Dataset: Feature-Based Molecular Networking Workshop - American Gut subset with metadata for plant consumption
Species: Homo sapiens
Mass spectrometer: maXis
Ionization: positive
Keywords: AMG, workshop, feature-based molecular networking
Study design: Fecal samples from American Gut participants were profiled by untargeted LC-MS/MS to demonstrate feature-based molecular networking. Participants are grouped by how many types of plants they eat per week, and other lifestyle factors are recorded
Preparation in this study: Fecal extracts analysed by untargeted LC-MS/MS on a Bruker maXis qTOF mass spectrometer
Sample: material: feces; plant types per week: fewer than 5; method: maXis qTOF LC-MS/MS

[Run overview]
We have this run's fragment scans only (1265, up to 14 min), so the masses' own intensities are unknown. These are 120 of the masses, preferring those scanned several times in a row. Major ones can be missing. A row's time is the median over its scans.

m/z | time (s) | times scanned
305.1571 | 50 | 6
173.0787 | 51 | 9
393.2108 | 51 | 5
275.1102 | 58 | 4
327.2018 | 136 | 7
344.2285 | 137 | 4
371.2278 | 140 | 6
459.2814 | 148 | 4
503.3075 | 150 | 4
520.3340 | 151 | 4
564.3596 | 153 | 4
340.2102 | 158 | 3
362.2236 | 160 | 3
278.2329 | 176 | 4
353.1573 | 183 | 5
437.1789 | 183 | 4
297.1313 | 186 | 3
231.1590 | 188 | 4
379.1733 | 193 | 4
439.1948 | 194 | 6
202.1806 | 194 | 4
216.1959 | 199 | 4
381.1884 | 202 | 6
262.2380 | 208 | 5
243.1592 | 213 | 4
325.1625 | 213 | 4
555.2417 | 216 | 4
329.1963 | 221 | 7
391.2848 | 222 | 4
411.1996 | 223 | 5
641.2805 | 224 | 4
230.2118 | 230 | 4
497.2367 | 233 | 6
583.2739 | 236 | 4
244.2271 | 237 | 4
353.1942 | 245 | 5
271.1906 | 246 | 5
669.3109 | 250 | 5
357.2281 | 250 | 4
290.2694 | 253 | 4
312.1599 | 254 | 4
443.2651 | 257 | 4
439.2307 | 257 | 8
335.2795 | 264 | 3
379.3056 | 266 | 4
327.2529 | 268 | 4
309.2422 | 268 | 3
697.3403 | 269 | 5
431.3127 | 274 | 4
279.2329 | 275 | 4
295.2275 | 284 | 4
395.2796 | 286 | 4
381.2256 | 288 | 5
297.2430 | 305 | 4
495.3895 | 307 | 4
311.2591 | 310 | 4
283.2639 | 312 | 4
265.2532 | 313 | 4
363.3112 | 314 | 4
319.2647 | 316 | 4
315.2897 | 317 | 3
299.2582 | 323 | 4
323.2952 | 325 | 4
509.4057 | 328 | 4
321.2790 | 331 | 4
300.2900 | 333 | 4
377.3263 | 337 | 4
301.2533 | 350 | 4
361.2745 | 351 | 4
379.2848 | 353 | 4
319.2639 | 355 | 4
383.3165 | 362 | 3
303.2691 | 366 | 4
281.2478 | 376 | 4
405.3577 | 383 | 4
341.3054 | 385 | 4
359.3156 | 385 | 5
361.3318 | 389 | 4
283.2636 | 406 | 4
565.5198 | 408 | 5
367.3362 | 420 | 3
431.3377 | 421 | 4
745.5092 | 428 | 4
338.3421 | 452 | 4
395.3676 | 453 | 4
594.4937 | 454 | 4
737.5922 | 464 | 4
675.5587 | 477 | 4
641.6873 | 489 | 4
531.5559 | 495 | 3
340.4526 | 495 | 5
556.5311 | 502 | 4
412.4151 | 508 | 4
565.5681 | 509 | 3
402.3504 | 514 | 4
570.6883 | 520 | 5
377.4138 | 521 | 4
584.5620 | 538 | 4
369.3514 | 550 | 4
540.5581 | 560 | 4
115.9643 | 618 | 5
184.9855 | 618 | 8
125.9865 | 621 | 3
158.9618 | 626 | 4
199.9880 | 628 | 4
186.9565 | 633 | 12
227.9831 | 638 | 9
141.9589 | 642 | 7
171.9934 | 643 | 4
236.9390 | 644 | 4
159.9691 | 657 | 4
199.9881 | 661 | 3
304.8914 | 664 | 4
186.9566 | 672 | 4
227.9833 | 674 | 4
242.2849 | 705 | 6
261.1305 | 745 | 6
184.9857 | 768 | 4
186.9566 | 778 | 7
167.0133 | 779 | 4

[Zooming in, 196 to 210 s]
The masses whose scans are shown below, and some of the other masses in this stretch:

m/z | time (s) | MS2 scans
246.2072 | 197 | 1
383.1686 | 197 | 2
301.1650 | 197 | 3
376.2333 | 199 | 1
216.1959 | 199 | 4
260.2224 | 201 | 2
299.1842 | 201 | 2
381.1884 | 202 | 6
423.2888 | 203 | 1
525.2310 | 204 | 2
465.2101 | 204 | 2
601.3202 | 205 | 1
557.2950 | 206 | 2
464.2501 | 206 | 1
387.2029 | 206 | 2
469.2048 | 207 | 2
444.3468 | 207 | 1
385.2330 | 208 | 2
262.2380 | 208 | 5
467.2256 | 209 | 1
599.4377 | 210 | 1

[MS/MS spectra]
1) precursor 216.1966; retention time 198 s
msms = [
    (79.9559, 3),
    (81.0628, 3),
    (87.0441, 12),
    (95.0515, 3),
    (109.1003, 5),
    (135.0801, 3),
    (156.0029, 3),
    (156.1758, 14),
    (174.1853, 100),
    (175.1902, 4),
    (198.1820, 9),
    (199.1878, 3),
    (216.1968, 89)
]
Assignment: Ion C12H26NO2+, likely [M+H]+ of C12H25NO2; structure open. Estimated probability 0.98. Likely class: Carboxylic acids and derivatives.
Chance of each structure for C12H25NO2 [M+H]+:
20% CCCCCCCCN(CCO)C(C)=O (in silico)
80% something else
Annotated peaks:
216.1968 precursor
174.1853 C10H24NO+
156.1758 C10H22N+
109.1003 C8H13+
87.0441 C4H7O2+

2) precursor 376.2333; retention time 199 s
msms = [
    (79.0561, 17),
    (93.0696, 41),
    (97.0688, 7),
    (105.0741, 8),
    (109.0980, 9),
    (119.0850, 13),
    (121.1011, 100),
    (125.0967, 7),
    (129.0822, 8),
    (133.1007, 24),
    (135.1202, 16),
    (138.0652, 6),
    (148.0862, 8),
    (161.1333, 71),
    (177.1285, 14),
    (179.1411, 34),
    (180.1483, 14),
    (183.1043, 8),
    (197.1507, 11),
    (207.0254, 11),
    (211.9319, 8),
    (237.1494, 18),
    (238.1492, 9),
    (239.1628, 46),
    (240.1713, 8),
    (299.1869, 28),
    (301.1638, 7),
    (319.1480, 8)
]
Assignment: Ion C18H34NO7+, likely [M+NH4]+ of C18H30O7; structure open. Another ion of the same compound would help confirm this. Estimated probability 0.90.
Annotated peaks:
301.1638 C15H25O6+
299.1869 C16H27O5+
177.1285 C12H17O+
161.1333 C12H17+
133.1007 C10H13+
125.0967 C8H13O+
121.1011 C9H13+
119.0850 C9H11+
93.0696 C7H9+

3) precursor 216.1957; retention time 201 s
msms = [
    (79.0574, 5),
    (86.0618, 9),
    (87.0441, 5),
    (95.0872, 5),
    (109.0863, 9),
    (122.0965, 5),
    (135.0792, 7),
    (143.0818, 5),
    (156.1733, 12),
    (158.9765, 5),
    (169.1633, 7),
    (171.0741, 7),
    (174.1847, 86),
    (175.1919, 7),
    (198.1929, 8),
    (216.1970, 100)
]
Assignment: Ion formula probably C12H26NO2+. This spectrum alone may not be enough to confirm it. Estimated probability 0.58.
Annotated peaks:
216.1970 precursor
174.1847 C10H24NO+
87.0441 C4H7O2+

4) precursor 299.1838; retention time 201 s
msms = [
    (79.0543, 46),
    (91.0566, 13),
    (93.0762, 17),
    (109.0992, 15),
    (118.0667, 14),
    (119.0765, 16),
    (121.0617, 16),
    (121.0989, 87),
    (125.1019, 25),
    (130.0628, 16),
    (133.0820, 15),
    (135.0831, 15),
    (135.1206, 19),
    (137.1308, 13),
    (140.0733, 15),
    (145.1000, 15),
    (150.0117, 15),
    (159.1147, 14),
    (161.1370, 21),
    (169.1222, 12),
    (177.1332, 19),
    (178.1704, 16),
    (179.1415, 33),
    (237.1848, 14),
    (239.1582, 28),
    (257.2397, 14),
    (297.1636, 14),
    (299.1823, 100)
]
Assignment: Losses from the precursor: C6H10O5 to 137.1308. Fragments with one fitting formula: 79.0543 C6H7+.

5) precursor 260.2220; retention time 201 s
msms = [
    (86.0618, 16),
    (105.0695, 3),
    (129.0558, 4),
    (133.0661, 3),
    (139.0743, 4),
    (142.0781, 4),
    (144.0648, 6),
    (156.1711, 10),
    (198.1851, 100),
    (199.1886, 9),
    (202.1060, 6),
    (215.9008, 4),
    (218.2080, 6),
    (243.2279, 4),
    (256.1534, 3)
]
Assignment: Formula candidates: C14H30NO3+ 0.40.

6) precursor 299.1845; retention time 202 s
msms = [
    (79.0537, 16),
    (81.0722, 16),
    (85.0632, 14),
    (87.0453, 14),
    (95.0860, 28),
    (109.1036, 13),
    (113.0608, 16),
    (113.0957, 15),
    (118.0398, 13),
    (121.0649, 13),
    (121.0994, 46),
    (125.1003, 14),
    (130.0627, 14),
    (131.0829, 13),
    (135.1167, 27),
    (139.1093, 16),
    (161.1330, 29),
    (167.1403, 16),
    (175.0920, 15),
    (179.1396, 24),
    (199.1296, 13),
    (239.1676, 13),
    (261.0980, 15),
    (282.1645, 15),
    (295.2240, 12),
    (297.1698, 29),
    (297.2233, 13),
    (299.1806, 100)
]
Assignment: Fragments with one fitting formula: 161.1330 C12H17+, 135.1167 C10H15+, 118.0398 C6H4N3+, 113.0608 C6H9O2+, 95.0860 C7H11+, 87.0453 C4H7O2+.

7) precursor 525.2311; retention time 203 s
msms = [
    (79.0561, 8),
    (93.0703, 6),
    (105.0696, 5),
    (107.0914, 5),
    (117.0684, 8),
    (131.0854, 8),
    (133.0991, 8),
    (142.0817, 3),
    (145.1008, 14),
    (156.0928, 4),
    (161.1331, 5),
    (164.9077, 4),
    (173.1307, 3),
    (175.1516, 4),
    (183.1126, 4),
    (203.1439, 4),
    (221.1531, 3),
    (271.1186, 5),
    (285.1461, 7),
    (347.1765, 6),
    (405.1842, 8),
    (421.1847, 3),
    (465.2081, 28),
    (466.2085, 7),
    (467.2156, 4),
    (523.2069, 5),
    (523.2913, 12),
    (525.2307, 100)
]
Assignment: Ion formula probably C24H38NaO11+. Estimated probability 0.81.
Annotated peaks:
525.2307 precursor
465.2081 C22H34NaO9+
285.1461 C16H22NaO3+
271.1186 C13H19O6+
203.1439 C14H19O+
161.1331 C12H17+
156.0928 C12H12+•
145.1008 C11H13+
131.0854 C10H11+
105.0696 C8H9+
93.0703 C7H9+

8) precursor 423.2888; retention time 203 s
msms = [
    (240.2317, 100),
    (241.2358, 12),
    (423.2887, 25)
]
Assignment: Likely CCCCCCCCCCCC(=O)NCCC[N+](C)(C)CC(O)CS(=O)(=O)[O-] or a close isomer (C20H42N2O5S, [M+H]+). Estimated probability 0.77.
Annotated peaks:
423.2887 precursor
240.2317 C15H30NO+

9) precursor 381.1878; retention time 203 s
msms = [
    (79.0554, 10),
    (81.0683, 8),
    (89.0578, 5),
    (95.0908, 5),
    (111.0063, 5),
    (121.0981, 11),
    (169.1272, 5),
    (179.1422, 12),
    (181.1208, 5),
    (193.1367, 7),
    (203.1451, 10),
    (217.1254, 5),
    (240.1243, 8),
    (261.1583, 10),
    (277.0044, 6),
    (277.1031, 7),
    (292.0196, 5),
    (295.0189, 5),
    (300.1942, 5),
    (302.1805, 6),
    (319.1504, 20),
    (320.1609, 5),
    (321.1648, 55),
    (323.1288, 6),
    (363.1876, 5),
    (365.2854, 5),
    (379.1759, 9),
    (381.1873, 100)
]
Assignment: Appears at about the same time as scan 2, and together they fit one molecule, C18H30O7, as [M+NH4]+ there and [M+Na]+ here. That would make the ion C18H30NaO7+.

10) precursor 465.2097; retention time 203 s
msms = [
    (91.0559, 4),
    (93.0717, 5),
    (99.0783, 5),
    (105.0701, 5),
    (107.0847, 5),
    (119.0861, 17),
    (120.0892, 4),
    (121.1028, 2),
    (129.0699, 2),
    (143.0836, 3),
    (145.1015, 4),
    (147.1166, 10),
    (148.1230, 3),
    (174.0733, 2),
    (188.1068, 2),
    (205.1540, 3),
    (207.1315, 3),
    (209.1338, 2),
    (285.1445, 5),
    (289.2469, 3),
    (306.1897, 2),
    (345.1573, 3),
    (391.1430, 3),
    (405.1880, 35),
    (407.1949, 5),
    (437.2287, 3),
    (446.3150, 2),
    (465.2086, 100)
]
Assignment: Ion formula probably C22H34NaO9+. Estimated probability 0.80.
Annotated peaks:
465.2086 precursor
405.1880 C20H30NaO7+
345.1573 C16H25O8+
209.1338 C16H17+
147.1166 C11H15+
145.1015 C11H13+
129.0699 C10H9+
119.0861 C9H11+
107.0847 C8H11+
105.0701 C8H9+

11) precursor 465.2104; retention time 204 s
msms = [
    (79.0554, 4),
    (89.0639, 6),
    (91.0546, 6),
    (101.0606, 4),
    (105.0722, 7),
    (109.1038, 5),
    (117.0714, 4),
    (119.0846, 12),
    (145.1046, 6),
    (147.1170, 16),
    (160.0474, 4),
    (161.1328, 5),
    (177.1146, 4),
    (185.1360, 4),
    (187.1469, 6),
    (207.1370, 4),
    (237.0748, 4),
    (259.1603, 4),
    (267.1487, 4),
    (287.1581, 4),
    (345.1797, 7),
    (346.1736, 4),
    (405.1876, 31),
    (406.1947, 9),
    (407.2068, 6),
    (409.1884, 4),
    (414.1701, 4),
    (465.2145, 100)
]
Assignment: Ion formula probably C22H34NaO9+. Estimated probability 0.61.
Annotated peaks:
465.2145 precursor
409.1884 C21H29O8+
406.1947 C20H31NaO7+•
405.1876 C20H30NaO7+
346.1736 C18H27NaO5+•
207.1370 C11H20NaO2+
161.1328 C12H17+
147.1170 C11H15+
117.0714 C9H9+
101.0606 C5H9O2+
91.0546 C7H7+
79.0554 C6H7+

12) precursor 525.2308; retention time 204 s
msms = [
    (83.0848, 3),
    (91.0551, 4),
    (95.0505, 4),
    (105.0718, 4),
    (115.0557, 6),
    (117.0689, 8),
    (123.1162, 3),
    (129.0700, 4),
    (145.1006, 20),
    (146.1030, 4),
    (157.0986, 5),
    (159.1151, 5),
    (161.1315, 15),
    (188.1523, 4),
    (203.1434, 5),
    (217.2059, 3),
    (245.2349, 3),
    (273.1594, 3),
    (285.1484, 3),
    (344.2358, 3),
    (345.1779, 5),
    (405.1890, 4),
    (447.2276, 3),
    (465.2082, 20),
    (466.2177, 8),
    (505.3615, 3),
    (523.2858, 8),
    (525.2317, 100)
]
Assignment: Ion formula probably C24H38NaO11+. Estimated probability 0.59.
Annotated peaks:
525.2317 precursor
465.2082 C22H34NaO9+
345.1779 C13H29O10+
344.2358 C22H32O3+•
203.1434 C14H19O+
145.1006 C11H13+
129.0700 C10H9+
123.1162 C9H15+
115.0557 C9H7+
95.0505 C6H7O+
91.0551 C7H7+
83.0848 C6H11+

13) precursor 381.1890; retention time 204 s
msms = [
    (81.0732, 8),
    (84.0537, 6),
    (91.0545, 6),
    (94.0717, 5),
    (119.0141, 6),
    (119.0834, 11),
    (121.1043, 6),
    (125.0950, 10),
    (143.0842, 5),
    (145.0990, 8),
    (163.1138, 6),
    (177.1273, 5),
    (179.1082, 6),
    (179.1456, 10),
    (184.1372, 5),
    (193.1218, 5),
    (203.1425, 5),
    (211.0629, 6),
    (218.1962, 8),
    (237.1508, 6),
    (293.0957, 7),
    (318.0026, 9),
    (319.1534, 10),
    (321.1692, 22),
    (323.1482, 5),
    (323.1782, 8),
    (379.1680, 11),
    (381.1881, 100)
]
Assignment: Elutes with scan 2, and the two masses fit one molecule, C18H30O7, as [M+NH4]+ there and [M+Na]+ here. Going by this scan only: Losses from the precursor: C2H4O2 to 321.1692. Fragments with one fitting formula: 91.0545 C7H7+. Commonly read as 91.0545 (benzyl or tropylium), though other structures fit.

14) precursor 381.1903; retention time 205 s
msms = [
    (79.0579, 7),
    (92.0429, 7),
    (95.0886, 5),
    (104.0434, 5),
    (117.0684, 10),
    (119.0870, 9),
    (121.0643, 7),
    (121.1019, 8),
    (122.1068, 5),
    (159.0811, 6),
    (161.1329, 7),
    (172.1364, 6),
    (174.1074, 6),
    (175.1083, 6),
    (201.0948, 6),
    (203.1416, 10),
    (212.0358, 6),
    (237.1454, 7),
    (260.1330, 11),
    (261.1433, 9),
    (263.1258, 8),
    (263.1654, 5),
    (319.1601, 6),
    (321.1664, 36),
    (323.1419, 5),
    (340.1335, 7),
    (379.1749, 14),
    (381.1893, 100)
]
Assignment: Appears at about the same time as scan 2, and the two masses fit one molecule, C18H30O7, as [M+NH4]+ there and [M+Na]+ here. That would make the ion C18H30NaO7+.

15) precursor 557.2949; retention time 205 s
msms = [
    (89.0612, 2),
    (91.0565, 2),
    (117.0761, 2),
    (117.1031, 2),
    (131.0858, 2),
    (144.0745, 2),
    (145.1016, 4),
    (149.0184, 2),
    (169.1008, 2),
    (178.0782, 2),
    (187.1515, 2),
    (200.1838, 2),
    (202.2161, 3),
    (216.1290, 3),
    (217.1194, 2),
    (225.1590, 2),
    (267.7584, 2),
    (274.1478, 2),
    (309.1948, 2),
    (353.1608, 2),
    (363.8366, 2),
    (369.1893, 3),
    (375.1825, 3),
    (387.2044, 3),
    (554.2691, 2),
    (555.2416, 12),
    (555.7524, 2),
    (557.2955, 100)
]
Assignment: Fragments with one fitting formula: 145.1016 C11H13+, 131.0858 C10H11+, 117.1031 C5H13N2O+.

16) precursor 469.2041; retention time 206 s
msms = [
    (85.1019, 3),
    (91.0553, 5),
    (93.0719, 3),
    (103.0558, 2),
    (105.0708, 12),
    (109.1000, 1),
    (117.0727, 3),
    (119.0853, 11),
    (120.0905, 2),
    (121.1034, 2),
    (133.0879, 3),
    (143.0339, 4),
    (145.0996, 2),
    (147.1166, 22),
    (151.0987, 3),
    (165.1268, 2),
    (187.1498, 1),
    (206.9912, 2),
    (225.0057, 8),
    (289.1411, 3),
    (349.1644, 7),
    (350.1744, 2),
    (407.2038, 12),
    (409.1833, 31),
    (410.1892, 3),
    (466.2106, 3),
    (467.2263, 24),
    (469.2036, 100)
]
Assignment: Ion C21H34NaO10+, likely [M+Na]+ of C21H34O10; structure open. Another ion of the same compound would help confirm this. Estimated probability 0.86.
Annotated peaks:
469.2036 precursor
409.1833 C19H30NaO8+
407.2038 C20H32NaO7+
289.1411 C15H22NaO4+
206.9912 C7H4NaO6+
187.1498 C14H19+
165.1268 C11H17O+
147.1166 C11H15+
143.0339 C6H7O4+
119.0853 C9H11+
105.0708 C8H9+
91.0553 C7H7+
85.1019 C6H13+

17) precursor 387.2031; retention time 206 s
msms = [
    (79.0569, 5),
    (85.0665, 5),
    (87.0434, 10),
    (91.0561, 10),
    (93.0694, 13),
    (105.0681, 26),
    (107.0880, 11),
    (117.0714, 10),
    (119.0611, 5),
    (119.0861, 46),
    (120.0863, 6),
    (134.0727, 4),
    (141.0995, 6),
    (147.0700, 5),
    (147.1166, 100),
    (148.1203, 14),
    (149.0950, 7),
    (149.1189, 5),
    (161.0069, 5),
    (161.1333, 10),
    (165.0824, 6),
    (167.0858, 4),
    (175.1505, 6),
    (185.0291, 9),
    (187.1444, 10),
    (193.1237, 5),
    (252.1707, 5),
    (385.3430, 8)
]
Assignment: Fragments with one fitting formula: 161.1333 C12H17+, 119.0861 C9H11+, 117.0714 C9H9+, 87.0434 C4H7O2+.

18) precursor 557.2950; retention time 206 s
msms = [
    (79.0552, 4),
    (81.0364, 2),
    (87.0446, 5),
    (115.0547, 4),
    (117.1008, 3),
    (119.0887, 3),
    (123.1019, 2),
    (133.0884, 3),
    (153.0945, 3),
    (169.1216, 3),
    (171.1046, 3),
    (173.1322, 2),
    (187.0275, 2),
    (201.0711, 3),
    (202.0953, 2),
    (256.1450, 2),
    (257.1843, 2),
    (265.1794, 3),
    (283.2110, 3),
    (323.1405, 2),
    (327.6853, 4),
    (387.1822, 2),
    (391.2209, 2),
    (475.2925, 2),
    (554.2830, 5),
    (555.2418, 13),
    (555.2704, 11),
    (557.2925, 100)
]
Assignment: Fragments with one fitting formula: 115.0547 C9H7+, 87.0446 C4H7O2+, 79.0552 C6H7+.

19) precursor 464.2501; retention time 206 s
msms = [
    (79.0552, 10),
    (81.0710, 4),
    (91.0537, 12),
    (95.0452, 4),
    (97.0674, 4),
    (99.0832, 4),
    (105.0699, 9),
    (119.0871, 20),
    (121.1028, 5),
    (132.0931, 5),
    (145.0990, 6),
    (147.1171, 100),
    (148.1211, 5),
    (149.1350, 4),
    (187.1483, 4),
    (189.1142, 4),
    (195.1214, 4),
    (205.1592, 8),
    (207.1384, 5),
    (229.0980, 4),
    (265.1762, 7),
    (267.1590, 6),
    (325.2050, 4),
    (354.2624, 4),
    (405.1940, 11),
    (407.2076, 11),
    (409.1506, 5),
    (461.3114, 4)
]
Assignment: Comes out with scan 16, and the two masses fit one molecule, C21H34O10, as [M+Na]+ there and [M+NH4]+ here. So this ion is probably C21H38NO10+.
Annotated peaks:
267.1590 C15H23O4+
207.1384 C13H19O2+
205.1592 C14H21O+
187.1483 C14H19+
147.1171 C11H15+
105.0699 C8H9+
91.0537 C7H7+
81.0710 C6H9+
79.0552 C6H7+

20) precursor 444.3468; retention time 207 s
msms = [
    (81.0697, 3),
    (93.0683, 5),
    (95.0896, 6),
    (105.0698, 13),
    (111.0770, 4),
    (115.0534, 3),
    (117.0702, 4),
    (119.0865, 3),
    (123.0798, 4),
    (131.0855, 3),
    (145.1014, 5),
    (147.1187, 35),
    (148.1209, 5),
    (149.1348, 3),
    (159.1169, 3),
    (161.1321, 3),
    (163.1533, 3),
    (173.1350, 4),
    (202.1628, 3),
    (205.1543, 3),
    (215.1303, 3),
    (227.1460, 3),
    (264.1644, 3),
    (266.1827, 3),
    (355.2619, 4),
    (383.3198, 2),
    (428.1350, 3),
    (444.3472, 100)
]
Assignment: Ion formula probably C28H46NO3+.

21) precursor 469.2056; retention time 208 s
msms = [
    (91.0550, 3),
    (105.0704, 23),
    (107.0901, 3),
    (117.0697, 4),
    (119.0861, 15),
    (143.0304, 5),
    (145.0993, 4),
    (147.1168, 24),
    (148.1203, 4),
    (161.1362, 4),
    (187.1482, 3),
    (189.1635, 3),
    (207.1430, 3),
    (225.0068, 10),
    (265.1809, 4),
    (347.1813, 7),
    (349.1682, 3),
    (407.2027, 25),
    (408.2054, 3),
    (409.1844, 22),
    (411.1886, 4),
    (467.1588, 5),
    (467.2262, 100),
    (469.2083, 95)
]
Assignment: Ion C21H34NaO10+, likely [M+Na]+ of C21H34O10; structure open. Another ion of the same compound would help confirm this. Estimated probability 0.86.
Annotated peaks:
469.2083 precursor
409.1844 C19H30NaO8+
407.2027 C20H32NaO7+
347.1813 C18H28NaO5+
265.1809 C16H25O3+
147.1168 C11H15+
119.0861 C9H11+
117.0697 C9H9+
105.0704 C8H9+

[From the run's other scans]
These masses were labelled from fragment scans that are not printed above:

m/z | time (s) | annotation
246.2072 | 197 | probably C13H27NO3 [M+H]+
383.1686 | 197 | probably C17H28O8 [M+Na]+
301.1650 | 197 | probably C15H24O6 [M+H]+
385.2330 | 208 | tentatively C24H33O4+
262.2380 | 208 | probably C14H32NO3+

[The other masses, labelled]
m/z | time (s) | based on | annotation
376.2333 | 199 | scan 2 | probably C18H30O7 [M+NH4]+
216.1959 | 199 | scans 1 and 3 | probably C12H25NO2 [M+H]+
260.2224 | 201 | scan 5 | not assigned
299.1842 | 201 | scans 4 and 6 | not assigned
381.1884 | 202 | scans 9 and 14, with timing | probably [M+Na]+ of the molecule that gives 376.2333 (C18H30O7)
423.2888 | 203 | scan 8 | likely CCCCCCCCCCCC(=O)NCCC[N+](C)(C)CC(O)CS(=O)(=O)[O-] or an isomer, C20H42N2O5S [M+H]+, usually a lab contaminant
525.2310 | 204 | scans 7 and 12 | tentatively C24H38NaO11+
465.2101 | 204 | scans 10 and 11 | tentatively C22H34NaO9+
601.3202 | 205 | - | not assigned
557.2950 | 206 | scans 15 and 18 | not assigned
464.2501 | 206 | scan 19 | probably C21H34O10 [M+NH4]+
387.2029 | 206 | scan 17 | not assigned
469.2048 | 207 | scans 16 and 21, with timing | probably [M+Na]+ of the molecule that gives 464.2501 (C21H34O10)
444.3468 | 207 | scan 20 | tentatively C28H46NO3+
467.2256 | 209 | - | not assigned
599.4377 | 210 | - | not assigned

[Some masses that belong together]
- At 199 s, 2 masses probably come from one molecule, C18H30O7: 376.2333 [M+NH4]+ and 381.1884 [M+Na]+.
- At 206 s, 2 masses probably come from one molecule, C21H34O10: 464.2501 [M+NH4]+ and 469.2048 [M+Na]+.